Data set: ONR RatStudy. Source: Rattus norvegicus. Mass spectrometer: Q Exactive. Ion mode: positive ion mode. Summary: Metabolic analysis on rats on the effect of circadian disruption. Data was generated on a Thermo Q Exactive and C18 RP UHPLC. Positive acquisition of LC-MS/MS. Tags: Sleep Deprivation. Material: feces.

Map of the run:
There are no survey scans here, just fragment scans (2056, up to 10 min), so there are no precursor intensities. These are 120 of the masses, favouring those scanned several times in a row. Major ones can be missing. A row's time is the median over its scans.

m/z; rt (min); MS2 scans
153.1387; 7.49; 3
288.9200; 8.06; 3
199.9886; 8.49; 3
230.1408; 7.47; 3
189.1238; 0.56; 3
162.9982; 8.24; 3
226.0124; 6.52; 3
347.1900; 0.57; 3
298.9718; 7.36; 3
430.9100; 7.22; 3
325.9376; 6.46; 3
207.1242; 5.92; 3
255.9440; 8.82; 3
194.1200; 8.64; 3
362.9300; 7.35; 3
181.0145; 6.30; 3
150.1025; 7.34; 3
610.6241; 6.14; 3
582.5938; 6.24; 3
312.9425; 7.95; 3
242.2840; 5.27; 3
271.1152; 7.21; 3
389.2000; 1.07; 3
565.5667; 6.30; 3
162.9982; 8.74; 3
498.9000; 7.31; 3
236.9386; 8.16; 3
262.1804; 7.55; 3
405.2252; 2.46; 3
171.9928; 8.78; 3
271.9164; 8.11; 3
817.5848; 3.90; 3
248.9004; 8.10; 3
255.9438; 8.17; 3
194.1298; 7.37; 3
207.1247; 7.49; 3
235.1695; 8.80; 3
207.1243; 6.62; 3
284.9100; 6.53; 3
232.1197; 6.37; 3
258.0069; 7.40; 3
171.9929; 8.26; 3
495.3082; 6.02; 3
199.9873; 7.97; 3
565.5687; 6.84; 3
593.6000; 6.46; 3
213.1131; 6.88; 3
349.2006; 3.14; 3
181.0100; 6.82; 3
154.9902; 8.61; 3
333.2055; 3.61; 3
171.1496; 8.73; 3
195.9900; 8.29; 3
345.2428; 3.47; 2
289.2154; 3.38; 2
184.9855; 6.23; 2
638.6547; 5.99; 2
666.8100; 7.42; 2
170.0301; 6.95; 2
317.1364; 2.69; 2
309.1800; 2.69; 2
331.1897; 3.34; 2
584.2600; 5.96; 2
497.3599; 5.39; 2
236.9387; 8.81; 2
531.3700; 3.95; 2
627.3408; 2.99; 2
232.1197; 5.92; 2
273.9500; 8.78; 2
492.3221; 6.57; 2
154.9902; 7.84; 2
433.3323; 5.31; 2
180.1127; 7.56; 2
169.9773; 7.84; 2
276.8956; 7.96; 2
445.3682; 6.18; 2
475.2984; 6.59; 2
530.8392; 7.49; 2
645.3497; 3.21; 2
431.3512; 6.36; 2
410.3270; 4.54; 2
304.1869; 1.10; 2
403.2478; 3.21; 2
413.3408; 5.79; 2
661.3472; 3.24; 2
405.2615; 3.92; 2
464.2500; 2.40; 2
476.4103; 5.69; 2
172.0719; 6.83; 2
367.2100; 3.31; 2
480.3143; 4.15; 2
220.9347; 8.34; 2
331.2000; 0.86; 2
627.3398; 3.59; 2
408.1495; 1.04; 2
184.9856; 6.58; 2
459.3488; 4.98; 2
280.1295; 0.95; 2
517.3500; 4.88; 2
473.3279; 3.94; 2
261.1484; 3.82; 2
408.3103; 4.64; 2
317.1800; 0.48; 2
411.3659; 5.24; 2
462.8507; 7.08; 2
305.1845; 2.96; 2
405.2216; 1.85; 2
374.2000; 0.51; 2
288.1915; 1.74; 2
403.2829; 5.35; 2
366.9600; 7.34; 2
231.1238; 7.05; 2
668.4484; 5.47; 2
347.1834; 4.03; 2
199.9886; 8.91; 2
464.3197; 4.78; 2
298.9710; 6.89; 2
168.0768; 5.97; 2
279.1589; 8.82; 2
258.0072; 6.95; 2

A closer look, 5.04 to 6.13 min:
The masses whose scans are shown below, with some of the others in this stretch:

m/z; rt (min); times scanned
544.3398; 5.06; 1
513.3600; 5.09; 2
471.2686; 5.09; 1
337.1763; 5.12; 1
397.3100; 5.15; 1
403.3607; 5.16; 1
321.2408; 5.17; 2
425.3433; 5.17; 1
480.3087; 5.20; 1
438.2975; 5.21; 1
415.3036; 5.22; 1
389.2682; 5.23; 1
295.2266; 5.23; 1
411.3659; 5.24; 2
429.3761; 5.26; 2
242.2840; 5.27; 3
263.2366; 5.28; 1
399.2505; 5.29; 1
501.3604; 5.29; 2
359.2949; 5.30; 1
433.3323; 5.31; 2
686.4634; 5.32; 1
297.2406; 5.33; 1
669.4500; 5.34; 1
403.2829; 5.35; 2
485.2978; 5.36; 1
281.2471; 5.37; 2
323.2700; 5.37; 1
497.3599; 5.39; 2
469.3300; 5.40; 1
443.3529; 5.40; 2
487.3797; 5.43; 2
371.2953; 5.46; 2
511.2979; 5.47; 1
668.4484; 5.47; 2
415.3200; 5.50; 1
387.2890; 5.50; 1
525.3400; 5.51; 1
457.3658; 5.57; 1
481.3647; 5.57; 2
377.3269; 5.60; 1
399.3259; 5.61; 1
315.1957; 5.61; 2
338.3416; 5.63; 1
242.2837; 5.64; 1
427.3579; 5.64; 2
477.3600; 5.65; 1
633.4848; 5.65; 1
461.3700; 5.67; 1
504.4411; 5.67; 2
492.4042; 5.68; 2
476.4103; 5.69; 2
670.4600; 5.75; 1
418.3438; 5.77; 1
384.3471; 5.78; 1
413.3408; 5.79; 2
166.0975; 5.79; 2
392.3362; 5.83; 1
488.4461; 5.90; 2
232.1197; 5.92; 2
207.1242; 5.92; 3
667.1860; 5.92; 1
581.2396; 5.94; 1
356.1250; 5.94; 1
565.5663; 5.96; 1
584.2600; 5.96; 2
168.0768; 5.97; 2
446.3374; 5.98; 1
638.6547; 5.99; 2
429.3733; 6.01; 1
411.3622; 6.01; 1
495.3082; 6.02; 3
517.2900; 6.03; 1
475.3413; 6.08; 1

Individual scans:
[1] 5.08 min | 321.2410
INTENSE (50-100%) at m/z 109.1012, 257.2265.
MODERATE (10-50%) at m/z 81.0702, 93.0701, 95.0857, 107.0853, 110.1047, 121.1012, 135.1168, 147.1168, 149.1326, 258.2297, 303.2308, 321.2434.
Ion C20H33O3+, likely [M+H]+ of C20H32O3; structure open. Estimated probability 0.93. Class: Prenol lipids.
Peaks: 321.2434 precursor | 303.2308 C20H31O2+ (H2O lost) | 257.2265 C19H29+ (CH2O2 + H2O lost) | 149.1326 C11H17+ | 147.1168 C11H15+ | 135.1168 C10H15+ | 121.1012 C9H13+ | 109.1012 C8H13+ | 107.0853 C8H11+ | 95.0857 C7H11+ | 93.0701 C7H9+ | 81.0702 C6H9+

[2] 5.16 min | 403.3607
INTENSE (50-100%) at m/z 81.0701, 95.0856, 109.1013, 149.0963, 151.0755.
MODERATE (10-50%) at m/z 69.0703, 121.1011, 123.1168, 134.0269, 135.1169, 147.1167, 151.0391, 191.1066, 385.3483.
By mass alone: 147.1167 C11H15+, 135.1169 C10H15+, 123.1168 C9H15+, 121.1011 C9H13+, 109.1013 C8H13+, 95.0856 C7H11+, 81.0701 C6H9+, 69.0703 C5H9+.

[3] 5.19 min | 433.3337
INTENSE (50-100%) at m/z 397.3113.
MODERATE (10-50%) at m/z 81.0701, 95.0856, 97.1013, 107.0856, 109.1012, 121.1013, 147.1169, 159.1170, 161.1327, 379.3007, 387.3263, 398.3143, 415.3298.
Composition C27H45O4+; not identified further. Estimated probability 1.00. Class: Steroids and steroid derivatives.
Structure candidates, most likely first: 0.05 3beta,4beta-dihydroxycholest-5-en-26-oate, CC(CCCC(C)C1CCC2C3CC=C4C(O)C(O)CCC4(C)C3CCC12C)C(=O)O as [M+H]+ | 0.04 trihydroxycholestanoic acid, CC(CCCC(C)C1CCC2C3C(O)CC4CC(O)CCC4(C)C3CC(O)C12C)C(=O)O as [M+H-H2O]+ | 0.03 CC(CCCC(C)C1CC(O)C2C3C(O)CC4CC(O)CCC4(C)C3CCC12C)C(=O)O as [M+H-H2O]+ | 0.03 CC(CCCC(C)C1C(O)CC2C3C(O)CC4CC(O)CCC4(C)C3CCC21C)C(=O)O as [M+H-H2O]+ | 0.85 not listed
Peaks: 397.3113 C27H41O2+ (2 H2O lost) | 387.3263 C26H43O2+ (CH2O2 lost) | 379.3007 C27H39O+ (3 H2O lost) | 161.1327 C12H17+ | 159.1170 C12H15+ | 147.1169 C11H15+ | 121.1013 C9H13+ | 109.1012 C8H13+ | 107.0856 C8H11+ | 97.1013 C7H13+ | 95.0856 C7H11+ | 81.0701 C6H9+

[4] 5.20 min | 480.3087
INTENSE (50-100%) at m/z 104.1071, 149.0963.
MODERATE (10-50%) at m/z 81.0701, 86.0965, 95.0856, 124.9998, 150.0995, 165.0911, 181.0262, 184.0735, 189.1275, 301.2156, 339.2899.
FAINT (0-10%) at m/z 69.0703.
Tentative composition C23H47NO7P+. Estimated probability 0.80. Class: Glycerophospholipids.
Peaks: 339.2899 C21H39O3+ | 301.2156 C20H29O2+ | 189.1275 C13H17O+ | 184.0735 C5H15NO4P+ | 181.0262 C5H10O5P+ | 165.0911 C10H13O2+ | 149.0963 C10H13O+ | 124.9998 C2H6O4P+ | 104.1071 C5H14NO+ | 95.0856 C7H11+ | 86.0965 C5H12N+ | 81.0701 C6H9+ | 69.0703 C5H9+

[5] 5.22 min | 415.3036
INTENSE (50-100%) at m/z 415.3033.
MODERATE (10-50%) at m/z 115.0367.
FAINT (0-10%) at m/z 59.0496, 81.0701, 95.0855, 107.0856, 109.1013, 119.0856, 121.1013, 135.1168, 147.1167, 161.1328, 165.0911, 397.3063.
By mass alone: 161.1328 C12H17+, 147.1167 C11H15+, 135.1168 C10H15+, 121.1013 C9H13+, 119.0856 C9H11+, 109.1013 C8H13+, 107.0856 C8H11+, 95.0855 C7H11+, 81.0701 C6H9+, 59.0496 C3H7O+.

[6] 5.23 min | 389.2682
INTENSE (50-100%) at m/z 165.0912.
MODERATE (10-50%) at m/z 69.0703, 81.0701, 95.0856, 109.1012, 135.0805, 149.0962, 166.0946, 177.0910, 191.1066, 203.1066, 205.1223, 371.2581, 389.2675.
Composition C24H37O4+; not identified further. Estimated probability 1.00. Class: Prenol lipids.
Peaks: 389.2675 precursor | 371.2581 C24H35O3+ (H2O lost) | 205.1223 C13H17O2+ | 203.1066 C13H15O2+ | 191.1066 C12H15O2+ | 177.0910 C11H13O2+ | 165.0912 C10H13O2+ | 149.0962 C10H13O+ | 135.0805 C9H11O+ | 109.1012 C8H13+ | 95.0856 C7H11+ | 81.0701 C6H9+ | 69.0703 C5H9+

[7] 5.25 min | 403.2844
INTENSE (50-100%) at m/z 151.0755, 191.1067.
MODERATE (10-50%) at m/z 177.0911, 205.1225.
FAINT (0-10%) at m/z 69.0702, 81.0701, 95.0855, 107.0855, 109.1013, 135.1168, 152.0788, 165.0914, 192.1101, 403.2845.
Composition C25H39O4+; not identified further. Estimated probability 0.99. Class: Prenol lipids.
Peaks: 403.2845 precursor | 205.1225 C13H17O2+ | 191.1067 C12H15O2+ | 177.0911 C11H13O2+ | 165.0914 C10H13O2+ | 151.0755 C9H11O2+ | 135.1168 C10H15+ | 109.1013 C8H13+ | 107.0855 C8H11+ | 95.0855 C7H11+ | 81.0701 C6H9+ | 69.0702 C5H9+

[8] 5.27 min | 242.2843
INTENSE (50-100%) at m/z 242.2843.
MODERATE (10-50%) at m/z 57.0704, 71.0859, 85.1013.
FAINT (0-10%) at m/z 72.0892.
Composition C16H36N+; not identified further. Estimated probability 1.00.
Peaks: 242.2843 precursor | 85.1013 C6H13+ | 71.0859 C5H11+ | 57.0704 C4H9+

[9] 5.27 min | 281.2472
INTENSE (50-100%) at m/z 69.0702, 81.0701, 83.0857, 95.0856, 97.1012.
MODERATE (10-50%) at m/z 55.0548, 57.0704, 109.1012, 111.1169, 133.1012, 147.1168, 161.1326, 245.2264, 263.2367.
Composition C18H33O2+; not identified further. Estimated probability 1.00. Class: Fatty Acyls.
Peaks: 263.2367 C18H31O+ (H2O lost) | 245.2264 C18H29+ (2 H2O lost) | 147.1168 C11H15+ | 133.1012 C10H13+ | 111.1169 C8H15+ | 109.1012 C8H13+ | 97.1012 C7H13+ | 95.0856 C7H11+ | 83.0857 C6H11+ | 81.0701 C6H9+ | 69.0702 C5H9+ | 57.0704 C4H9+ | 55.0548 C4H7+

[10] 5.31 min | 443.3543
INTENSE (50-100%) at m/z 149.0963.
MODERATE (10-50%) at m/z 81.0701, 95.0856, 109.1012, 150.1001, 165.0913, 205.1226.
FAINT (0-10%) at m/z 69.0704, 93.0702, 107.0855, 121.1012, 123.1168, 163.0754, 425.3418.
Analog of 11-oxo-alpha-amyrin (CC1CCC2(C)CCC3(C)C(=CC(=O)C4C5(C)CCC(O)C(C)(C)C5CCC43C)C2C1C); mass difference +1.9793, +O -CH2. Ion C29H47O3+, neutral C29H46O3. Treat the relationship as a lead only.
Peaks: 165.0913 C10H13O2+ | 163.0754 C10H11O2+ | 149.0963 C10H13O+ | 123.1168 C9H15+ | 121.1012 C9H13+ | 109.1012 C8H13+ | 107.0855 C8H11+ | 95.0856 C7H11+ | 93.0702 C7H9+ | 81.0701 C6H9+ | 69.0704 C5H9+

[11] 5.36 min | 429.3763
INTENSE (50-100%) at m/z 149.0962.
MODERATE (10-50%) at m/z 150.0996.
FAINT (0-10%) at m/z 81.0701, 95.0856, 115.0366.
Composition C29H49O2+; not identified further. Estimated probability 0.92. Class: Prenol lipids.
Structure candidates for C29H48O2 [M+H]+, most likely first: 0.10 CC(=CCCC(C)CCCC1(C)CCc2c(C)c(O)c(C)c(C)c2O1)CCCC(C)C | 0.03 Cc1cc(C)c2c(c1C)OC(C)(CCCC(C)CCCC(C)CCCC1(C)CO1)CC2 (in silico) | 0.87 not listed
Peaks: 149.0962 C10H13O+ | 95.0856 C7H11+ | 81.0701 C6H9+

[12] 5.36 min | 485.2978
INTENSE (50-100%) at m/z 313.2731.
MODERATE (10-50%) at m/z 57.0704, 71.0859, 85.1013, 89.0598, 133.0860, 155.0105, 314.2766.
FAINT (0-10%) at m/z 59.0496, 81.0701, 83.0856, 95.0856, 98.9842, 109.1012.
By mass alone: 109.1012 C8H13+, 95.0856 C7H11+, 89.0598 C4H9O2+, 85.1013 C6H13+, 83.0856 C6H11+, 81.0701 C6H9+, 71.0859 C5H11+, 59.0496 C3H7O+, 57.0704 C4H9+. Commonly read as 89.0598 (polyethylene glycol unit), though other structures fit.

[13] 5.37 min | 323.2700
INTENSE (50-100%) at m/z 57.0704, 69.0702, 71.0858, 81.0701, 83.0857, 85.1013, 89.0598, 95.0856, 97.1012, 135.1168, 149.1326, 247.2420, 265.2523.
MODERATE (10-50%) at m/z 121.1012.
By mass alone: 149.1326 C11H17+, 135.1168 C10H15+, 121.1012 C9H13+, 97.1012 C7H13+, 95.0856 C7H11+, 89.0598 C4H9O2+, 85.1013 C6H13+, 83.0857 C6H11+, 81.0701 C6H9+, 71.0858 C5H11+, 69.0702 C5H9+, 57.0704 C4H9+. Commonly read as 89.0598 (polyethylene glycol unit), though other structures fit. Candidate ion formulas, none certain: C19H35N2O2+, score 0.36.

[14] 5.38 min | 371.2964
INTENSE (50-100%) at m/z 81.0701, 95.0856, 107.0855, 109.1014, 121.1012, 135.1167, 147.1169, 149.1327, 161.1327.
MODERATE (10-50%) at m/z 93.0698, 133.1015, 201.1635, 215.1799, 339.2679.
Composition C25H39O2+; not identified further. Estimated probability 1.00. Class: Steroids and steroid derivatives.
Peaks: 339.2679 C24H35O+ (CH4O lost) | 215.1799 C16H23+ | 201.1635 C15H21+ | 161.1327 C12H17+ | 149.1327 C11H17+ | 147.1169 C11H15+ | 135.1167 C10H15+ | 133.1015 C10H13+ | 121.1012 C9H13+ | 109.1014 C8H13+ | 107.0855 C8H11+ | 95.0856 C7H11+ | 93.0698 C7H9+ | 81.0701 C6H9+

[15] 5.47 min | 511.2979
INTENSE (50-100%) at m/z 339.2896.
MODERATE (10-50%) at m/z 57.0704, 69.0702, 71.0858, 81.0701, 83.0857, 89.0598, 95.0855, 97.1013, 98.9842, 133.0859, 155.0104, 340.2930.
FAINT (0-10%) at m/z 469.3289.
By mass alone: 97.1013 C7H13+, 95.0855 C7H11+, 89.0598 C4H9O2+, 83.0857 C6H11+, 81.0701 C6H9+, 71.0858 C5H11+, 69.0702 C5H9+, 57.0704 C4H9+. Commonly read as 89.0598 (polyethylene glycol unit), though other structures fit.

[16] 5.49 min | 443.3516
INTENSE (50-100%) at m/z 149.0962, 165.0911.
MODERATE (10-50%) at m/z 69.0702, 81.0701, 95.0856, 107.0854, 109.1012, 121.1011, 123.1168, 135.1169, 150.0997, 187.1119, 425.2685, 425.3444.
Composition C29H47O3+; not identified further. Estimated probability 0.99. Class: Prenol lipids.
Peaks: 187.1119 C13H15O+ | 165.0911 C10H13O2+ | 149.0962 C10H13O+ | 135.1169 C10H15+ | 123.1168 C9H15+ | 121.1011 C9H13+ | 109.1012 C8H13+ | 107.0854 C8H11+ | 95.0856 C7H11+ | 81.0701 C6H9+ | 69.0702 C5H9+

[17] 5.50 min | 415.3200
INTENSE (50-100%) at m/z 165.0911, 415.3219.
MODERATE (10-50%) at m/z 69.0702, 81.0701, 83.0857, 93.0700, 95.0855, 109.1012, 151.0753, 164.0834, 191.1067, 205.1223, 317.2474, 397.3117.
Composition C27H43O3+; not identified further. Estimated probability 0.99.
Peaks: 415.3219 precursor | 397.3117 C27H41O2+ (H2O lost) | 317.2474 C21H33O2+ (C6H10O lost) | 205.1223 C13H17O2+ | 191.1067 C12H15O2+ | 165.0911 C10H13O2+ | 164.0834 C10H12O2+• | 151.0753 C9H11O2+ | 109.1012 C8H13+ | 95.0855 C7H11+ | 93.0700 C7H9+ | 83.0857 C6H11+ | 81.0701 C6H9+ | 69.0702 C5H9+

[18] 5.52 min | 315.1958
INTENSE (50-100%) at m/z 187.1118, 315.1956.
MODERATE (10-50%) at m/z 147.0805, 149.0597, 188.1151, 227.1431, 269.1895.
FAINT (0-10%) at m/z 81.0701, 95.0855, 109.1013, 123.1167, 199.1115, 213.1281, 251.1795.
Level 3: C20H26O3 | [M+H]+ | 1,4a-dimethyl-9-oxo-7-propan-2-yl-3,4,10,10a-tetrahydro-2H-phenanthrene-1-carboxylic acid or isomer | C12(C)CCCC(C)(C(=O)O)C1CC(=O)c1cc(C(C)C)ccc12. Class: Lipids and lipid-like molecules > Prenol lipids.
Peaks: 315.1956 precursor | 269.1895 C19H25O+ (CH2O2 lost) | 251.1795 C19H23+ (CH2O2 + H2O lost) | 227.1431 C16H19O+ (C4H8O2 lost) | 213.1281 C15H17O+ | 199.1115 C14H15O+ | 187.1118 C13H15O+ | 147.0805 C10H11O+

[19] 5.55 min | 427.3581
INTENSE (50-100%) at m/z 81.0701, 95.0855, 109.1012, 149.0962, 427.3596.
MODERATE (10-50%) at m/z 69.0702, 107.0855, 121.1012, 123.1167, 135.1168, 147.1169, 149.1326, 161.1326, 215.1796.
Level 3: related to the [M+H-H2O]+ ion of 24(S)-hydroxycholesterol, CC(C)C(O)CCC(C)C1CCC2C3CC=C4CC(O)CCC4(C)C3CCC12C, with +C2H2O (+42.0106 Da). That gives C29H47O2+. The formula is firmer than the structure.
Peaks: 427.3596 precursor | 215.1796 C16H23+ | 161.1326 C12H17+ | 149.1326 C11H17+ | 149.0962 C10H13O+ | 147.1169 C11H15+ | 135.1168 C10H15+ | 123.1167 C9H15+ | 121.1012 C9H13+ | 109.1012 C8H13+ | 107.0855 C8H11+ | 95.0855 C7H11+ | 81.0701 C6H9+ | 69.0702 C5H9+

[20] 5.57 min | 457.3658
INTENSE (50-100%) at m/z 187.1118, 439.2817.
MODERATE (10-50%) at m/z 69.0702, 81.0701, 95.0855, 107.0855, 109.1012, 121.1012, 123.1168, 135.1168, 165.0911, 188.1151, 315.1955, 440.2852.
Tentative composition C30H49O3+. Estimated probability 0.84.
Peaks: 315.1955 C20H27O3+ | 187.1118 C13H15O+ | 165.0911 C10H13O2+ | 135.1168 C10H15+ | 123.1168 C9H15+ | 121.1012 C9H13+ | 109.1012 C8H13+ | 107.0855 C8H11+ | 95.0855 C7H11+ | 81.0701 C6H9+ | 69.0702 C5H9+

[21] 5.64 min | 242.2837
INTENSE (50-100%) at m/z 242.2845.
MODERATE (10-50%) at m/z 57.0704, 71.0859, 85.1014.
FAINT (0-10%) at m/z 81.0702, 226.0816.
Composition C16H36N+; not identified further. Estimated probability 1.00. Class: Organonitrogen compounds.
Peaks: 242.2845 precursor | 85.1014 C6H13+ | 71.0859 C5H11+ | 57.0704 C4H9+

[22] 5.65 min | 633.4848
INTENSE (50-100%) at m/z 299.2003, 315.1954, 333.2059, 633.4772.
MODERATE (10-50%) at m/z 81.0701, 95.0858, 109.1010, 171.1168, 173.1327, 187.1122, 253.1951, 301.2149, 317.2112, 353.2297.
By mass alone: 173.1327 C13H17+, 171.1168 C13H15+, 109.1010 C8H13+, 95.0858 C7H11+, 81.0701 C6H9+. Candidate ion formulas, none certain: C37H65N2O6+, score 0.23.

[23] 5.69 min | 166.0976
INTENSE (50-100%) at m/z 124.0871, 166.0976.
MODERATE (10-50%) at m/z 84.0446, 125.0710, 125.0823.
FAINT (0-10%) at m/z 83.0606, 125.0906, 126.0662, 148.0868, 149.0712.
Composition C8H12N3O+; not identified further. Estimated probability 0.99.
Peaks: 166.0976 precursor | 149.0712 C8H9N2O+ (NH3 lost) | 148.0868 C8H10N3+ (H2O lost) | 126.0662 C5H8N3O+ (C3H4 lost) | 125.0710 C6H9N2O+ (C2H3N lost) | 124.0871 C6H10N3+ (C2H2O lost) | 84.0446 C4H6NO+ (C4H6N2 lost) | 83.0606 C4H7N2+ (C4H5NO lost)

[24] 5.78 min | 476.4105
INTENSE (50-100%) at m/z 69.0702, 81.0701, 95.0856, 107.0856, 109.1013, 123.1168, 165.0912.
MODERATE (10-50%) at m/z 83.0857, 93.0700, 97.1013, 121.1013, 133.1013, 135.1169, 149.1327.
Ion C30H54NO3+, likely [M+NH4]+ of C30H50O3; structure open. Estimated probability 0.94.
Peaks: 165.0912 C10H13O2+ | 149.1327 C11H17+ | 135.1169 C10H15+ | 133.1013 C10H13+ | 123.1168 C9H15+ | 121.1013 C9H13+ | 109.1013 C8H13+ | 107.0856 C8H11+ | 97.1013 C7H13+ | 95.0856 C7H11+ | 93.0700 C7H9+ | 83.0857 C6H11+ | 81.0701 C6H9+ | 69.0702 C5H9+

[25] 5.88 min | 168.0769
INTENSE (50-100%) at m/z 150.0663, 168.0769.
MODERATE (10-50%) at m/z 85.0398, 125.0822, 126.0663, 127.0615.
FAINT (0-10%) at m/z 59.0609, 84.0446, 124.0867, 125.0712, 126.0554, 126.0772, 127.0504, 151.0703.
Ion C7H10N3O2+, likely [M+H]+ of C7H9N3O2; structure open. Estimated probability 0.95.
Structure candidates for C7H9N3O2 [M+H]+, most likely first: 0.06 N-(6-methoxypyrimidin-4-yl)acetamide, COc1cc(NC(C)=O)ncn1 | 0.04 CC(=O)c1c(N)nc(C)[nH]c1=O (in silico) | 0.03 N-(2-methyl-6-oxo-1H-pyrimidin-4-yl)acetamide, CC(=O)Nc1cc(=O)[nH]c(C)n1 (in silico) | 0.87 not listed
Peaks: 168.0769 precursor | 150.0663 C7H8N3O+ (H2O lost) | 127.0504 C5H7N2O2+ (C2H3N lost) | 126.0663 C5H8N3O+ (C2H2O lost) | 126.0554 C6H8NO2+ (CH2N2 lost) | 125.0712 C6H9N2O+ (HNCO lost) | 124.0867 C6H10N3+ (CO2 lost) | 85.0398 C3H5N2O+ (C4H5NO lost) | 84.0446 C4H6NO+ (C3H4N2O lost) | 59.0609 C2H7N2+

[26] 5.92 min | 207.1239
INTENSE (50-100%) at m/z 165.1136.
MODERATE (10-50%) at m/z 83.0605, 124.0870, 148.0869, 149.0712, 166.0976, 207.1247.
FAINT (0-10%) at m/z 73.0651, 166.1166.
Ion C10H15N4O+, likely [M+H]+ of C10H14N4O; structure open. Estimated probability 0.79.
Peaks: 207.1247 precursor | 166.0976 C8H12N3O+ (C2H3N lost) | 165.1136 C8H13N4+ (C2H2O lost) | 149.0712 C8H9N2O+ (C2H6N2 lost) | 148.0869 C8H10N3+ (C2H5NO lost) | 124.0870 C6H10N3+ (C4H5NO lost) | 83.0605 C4H7N2+ | 73.0651 C4H9O+

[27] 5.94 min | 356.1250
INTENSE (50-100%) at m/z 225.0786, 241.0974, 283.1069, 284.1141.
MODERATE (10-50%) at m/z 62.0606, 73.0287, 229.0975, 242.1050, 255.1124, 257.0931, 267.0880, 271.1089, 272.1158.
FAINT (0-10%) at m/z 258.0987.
By mass alone: 73.0287 C3H5O2+, 62.0606 C2H8NO+. Candidate ion formulas, none certain: C18H18N3O5+, score 0.18.

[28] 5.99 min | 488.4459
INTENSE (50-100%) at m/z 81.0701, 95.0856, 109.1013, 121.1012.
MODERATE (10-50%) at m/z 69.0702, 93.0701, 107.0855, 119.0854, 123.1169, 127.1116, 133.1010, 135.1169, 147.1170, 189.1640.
Ion C32H58NO2+, likely [M+NH4]+ of C32H54O2; structure open. Estimated probability 0.89.
Peaks: 189.1640 C14H21+ | 147.1170 C11H15+ | 135.1169 C10H15+ | 133.1010 C10H13+ | 127.1116 C8H15O+ | 123.1169 C9H15+ | 121.1012 C9H13+ | 119.0854 C9H11+ | 109.1013 C8H13+ | 107.0855 C8H11+ | 95.0856 C7H11+ | 93.0701 C7H9+ | 81.0701 C6H9+ | 69.0702 C5H9+

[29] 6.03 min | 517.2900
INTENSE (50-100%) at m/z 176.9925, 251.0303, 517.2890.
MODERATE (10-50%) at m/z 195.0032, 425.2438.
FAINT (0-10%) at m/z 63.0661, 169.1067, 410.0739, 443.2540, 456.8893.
Ion C24H47NaO8P+, likely [M+Na]+ of C24H47O8P; structure open. Estimated probability 0.92. Class: Glycerophospholipids.
Peaks: 517.2890 precursor | 195.0032 C3H9NaO6P+ | 176.9925 C3H7NaO5P+

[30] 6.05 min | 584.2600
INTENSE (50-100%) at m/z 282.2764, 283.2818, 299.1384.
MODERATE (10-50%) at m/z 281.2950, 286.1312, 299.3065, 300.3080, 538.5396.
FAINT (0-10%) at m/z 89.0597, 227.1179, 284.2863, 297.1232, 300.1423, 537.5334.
By mass alone: 89.0597 C4H9O2+.

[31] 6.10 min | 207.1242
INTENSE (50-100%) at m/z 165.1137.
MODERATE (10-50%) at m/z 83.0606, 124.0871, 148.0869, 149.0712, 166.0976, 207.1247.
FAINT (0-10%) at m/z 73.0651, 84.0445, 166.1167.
Composition C10H15N4O+; not identified further. Estimated probability 1.00.
Peaks: 207.1247 precursor | 166.0976 C8H12N3O+ (C2H3N lost) | 165.1137 C8H13N4+ (C2H2O lost) | 149.0712 C8H9N2O+ (C2H6N2 lost) | 148.0869 C8H10N3+ (C2H5NO lost) | 124.0871 C6H10N3+ (C4H5NO lost) | 84.0445 C4H6NO+ | 83.0606 C4H7N2+ | 73.0651 C4H9O+

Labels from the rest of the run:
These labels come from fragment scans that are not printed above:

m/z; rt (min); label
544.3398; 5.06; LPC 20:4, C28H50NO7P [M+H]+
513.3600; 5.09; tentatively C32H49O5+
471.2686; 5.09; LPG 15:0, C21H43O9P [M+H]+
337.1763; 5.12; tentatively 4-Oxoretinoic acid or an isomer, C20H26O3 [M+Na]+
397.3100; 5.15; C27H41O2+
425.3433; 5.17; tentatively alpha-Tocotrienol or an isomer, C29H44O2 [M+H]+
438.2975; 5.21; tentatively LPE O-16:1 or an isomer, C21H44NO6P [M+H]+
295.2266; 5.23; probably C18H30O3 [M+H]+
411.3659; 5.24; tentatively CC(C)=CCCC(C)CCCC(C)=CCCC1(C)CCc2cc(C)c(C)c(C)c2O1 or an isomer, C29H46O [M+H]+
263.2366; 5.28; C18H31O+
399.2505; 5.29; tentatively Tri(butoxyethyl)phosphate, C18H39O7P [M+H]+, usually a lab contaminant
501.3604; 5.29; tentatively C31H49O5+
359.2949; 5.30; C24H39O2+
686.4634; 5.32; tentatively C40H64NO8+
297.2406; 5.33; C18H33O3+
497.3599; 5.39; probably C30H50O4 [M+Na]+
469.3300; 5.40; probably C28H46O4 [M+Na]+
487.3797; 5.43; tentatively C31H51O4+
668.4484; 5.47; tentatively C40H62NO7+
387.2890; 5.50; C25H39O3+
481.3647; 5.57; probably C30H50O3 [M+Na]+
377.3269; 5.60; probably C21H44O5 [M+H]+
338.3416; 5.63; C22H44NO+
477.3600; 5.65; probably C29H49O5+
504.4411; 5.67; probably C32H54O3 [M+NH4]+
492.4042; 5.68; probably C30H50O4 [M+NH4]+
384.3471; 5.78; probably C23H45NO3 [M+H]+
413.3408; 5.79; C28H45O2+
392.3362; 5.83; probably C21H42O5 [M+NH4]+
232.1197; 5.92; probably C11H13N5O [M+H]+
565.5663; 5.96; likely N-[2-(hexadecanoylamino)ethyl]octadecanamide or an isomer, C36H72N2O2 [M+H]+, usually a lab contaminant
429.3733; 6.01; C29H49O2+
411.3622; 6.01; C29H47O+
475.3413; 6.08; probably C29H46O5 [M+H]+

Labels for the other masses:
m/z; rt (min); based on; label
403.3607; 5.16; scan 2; unlabelled
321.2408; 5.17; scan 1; probably C20H32O3 [M+H]+
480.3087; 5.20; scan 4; tentatively C23H47NO7P+
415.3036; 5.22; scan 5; unlabelled
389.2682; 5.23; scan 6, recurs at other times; C24H37O4+ (perhaps background, or a peak's tail)
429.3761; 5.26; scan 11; C29H49O2+
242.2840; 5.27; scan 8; C16H36N+
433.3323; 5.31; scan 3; C27H45O4+
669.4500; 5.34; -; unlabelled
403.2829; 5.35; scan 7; C25H39O4+
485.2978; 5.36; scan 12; unlabelled
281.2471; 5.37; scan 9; C18H33O2+
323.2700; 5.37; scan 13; unlabelled
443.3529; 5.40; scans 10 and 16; C29H47O3+
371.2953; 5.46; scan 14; C25H39O2+
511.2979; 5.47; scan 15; unlabelled
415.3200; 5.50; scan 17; C27H43O3+
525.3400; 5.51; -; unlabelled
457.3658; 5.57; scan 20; tentatively C30H49O3+
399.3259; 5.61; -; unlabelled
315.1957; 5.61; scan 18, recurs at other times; tentatively 1,4a-dimethyl-9-oxo-7-propan-2-yl-3,4,10,10a-tetrahydro-2H-phenanthrene-1-carboxylic acid or an isomer, C20H26O3 [M+H]+ (perhaps background, or a peak's tail)
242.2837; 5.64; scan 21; C16H36N+
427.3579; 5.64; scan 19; C29H47O2+
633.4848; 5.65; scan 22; unlabelled
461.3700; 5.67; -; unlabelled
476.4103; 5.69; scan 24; probably C30H50O3 [M+NH4]+
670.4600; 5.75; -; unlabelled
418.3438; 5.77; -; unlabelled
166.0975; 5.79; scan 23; C8H12N3O+
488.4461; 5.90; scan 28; probably C32H54O2 [M+NH4]+
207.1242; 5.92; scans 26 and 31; probably C10H14N4O [M+H]+
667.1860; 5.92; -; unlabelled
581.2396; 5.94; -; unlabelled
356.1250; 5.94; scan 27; unlabelled
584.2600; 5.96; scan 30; unlabelled
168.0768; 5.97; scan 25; probably C7H9N3O2 [M+H]+
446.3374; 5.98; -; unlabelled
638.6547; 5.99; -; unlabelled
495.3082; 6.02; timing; probably [M+H]+ of the molecule that gives 517.2900 (C24H47O8P)
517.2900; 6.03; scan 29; probably C24H47O8P [M+Na]+

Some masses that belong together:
- At 6.03 min, 2 masses probably come from one molecule, C24H47O8P: 517.2900 [M+Na]+ and 495.3082 [M+H]+.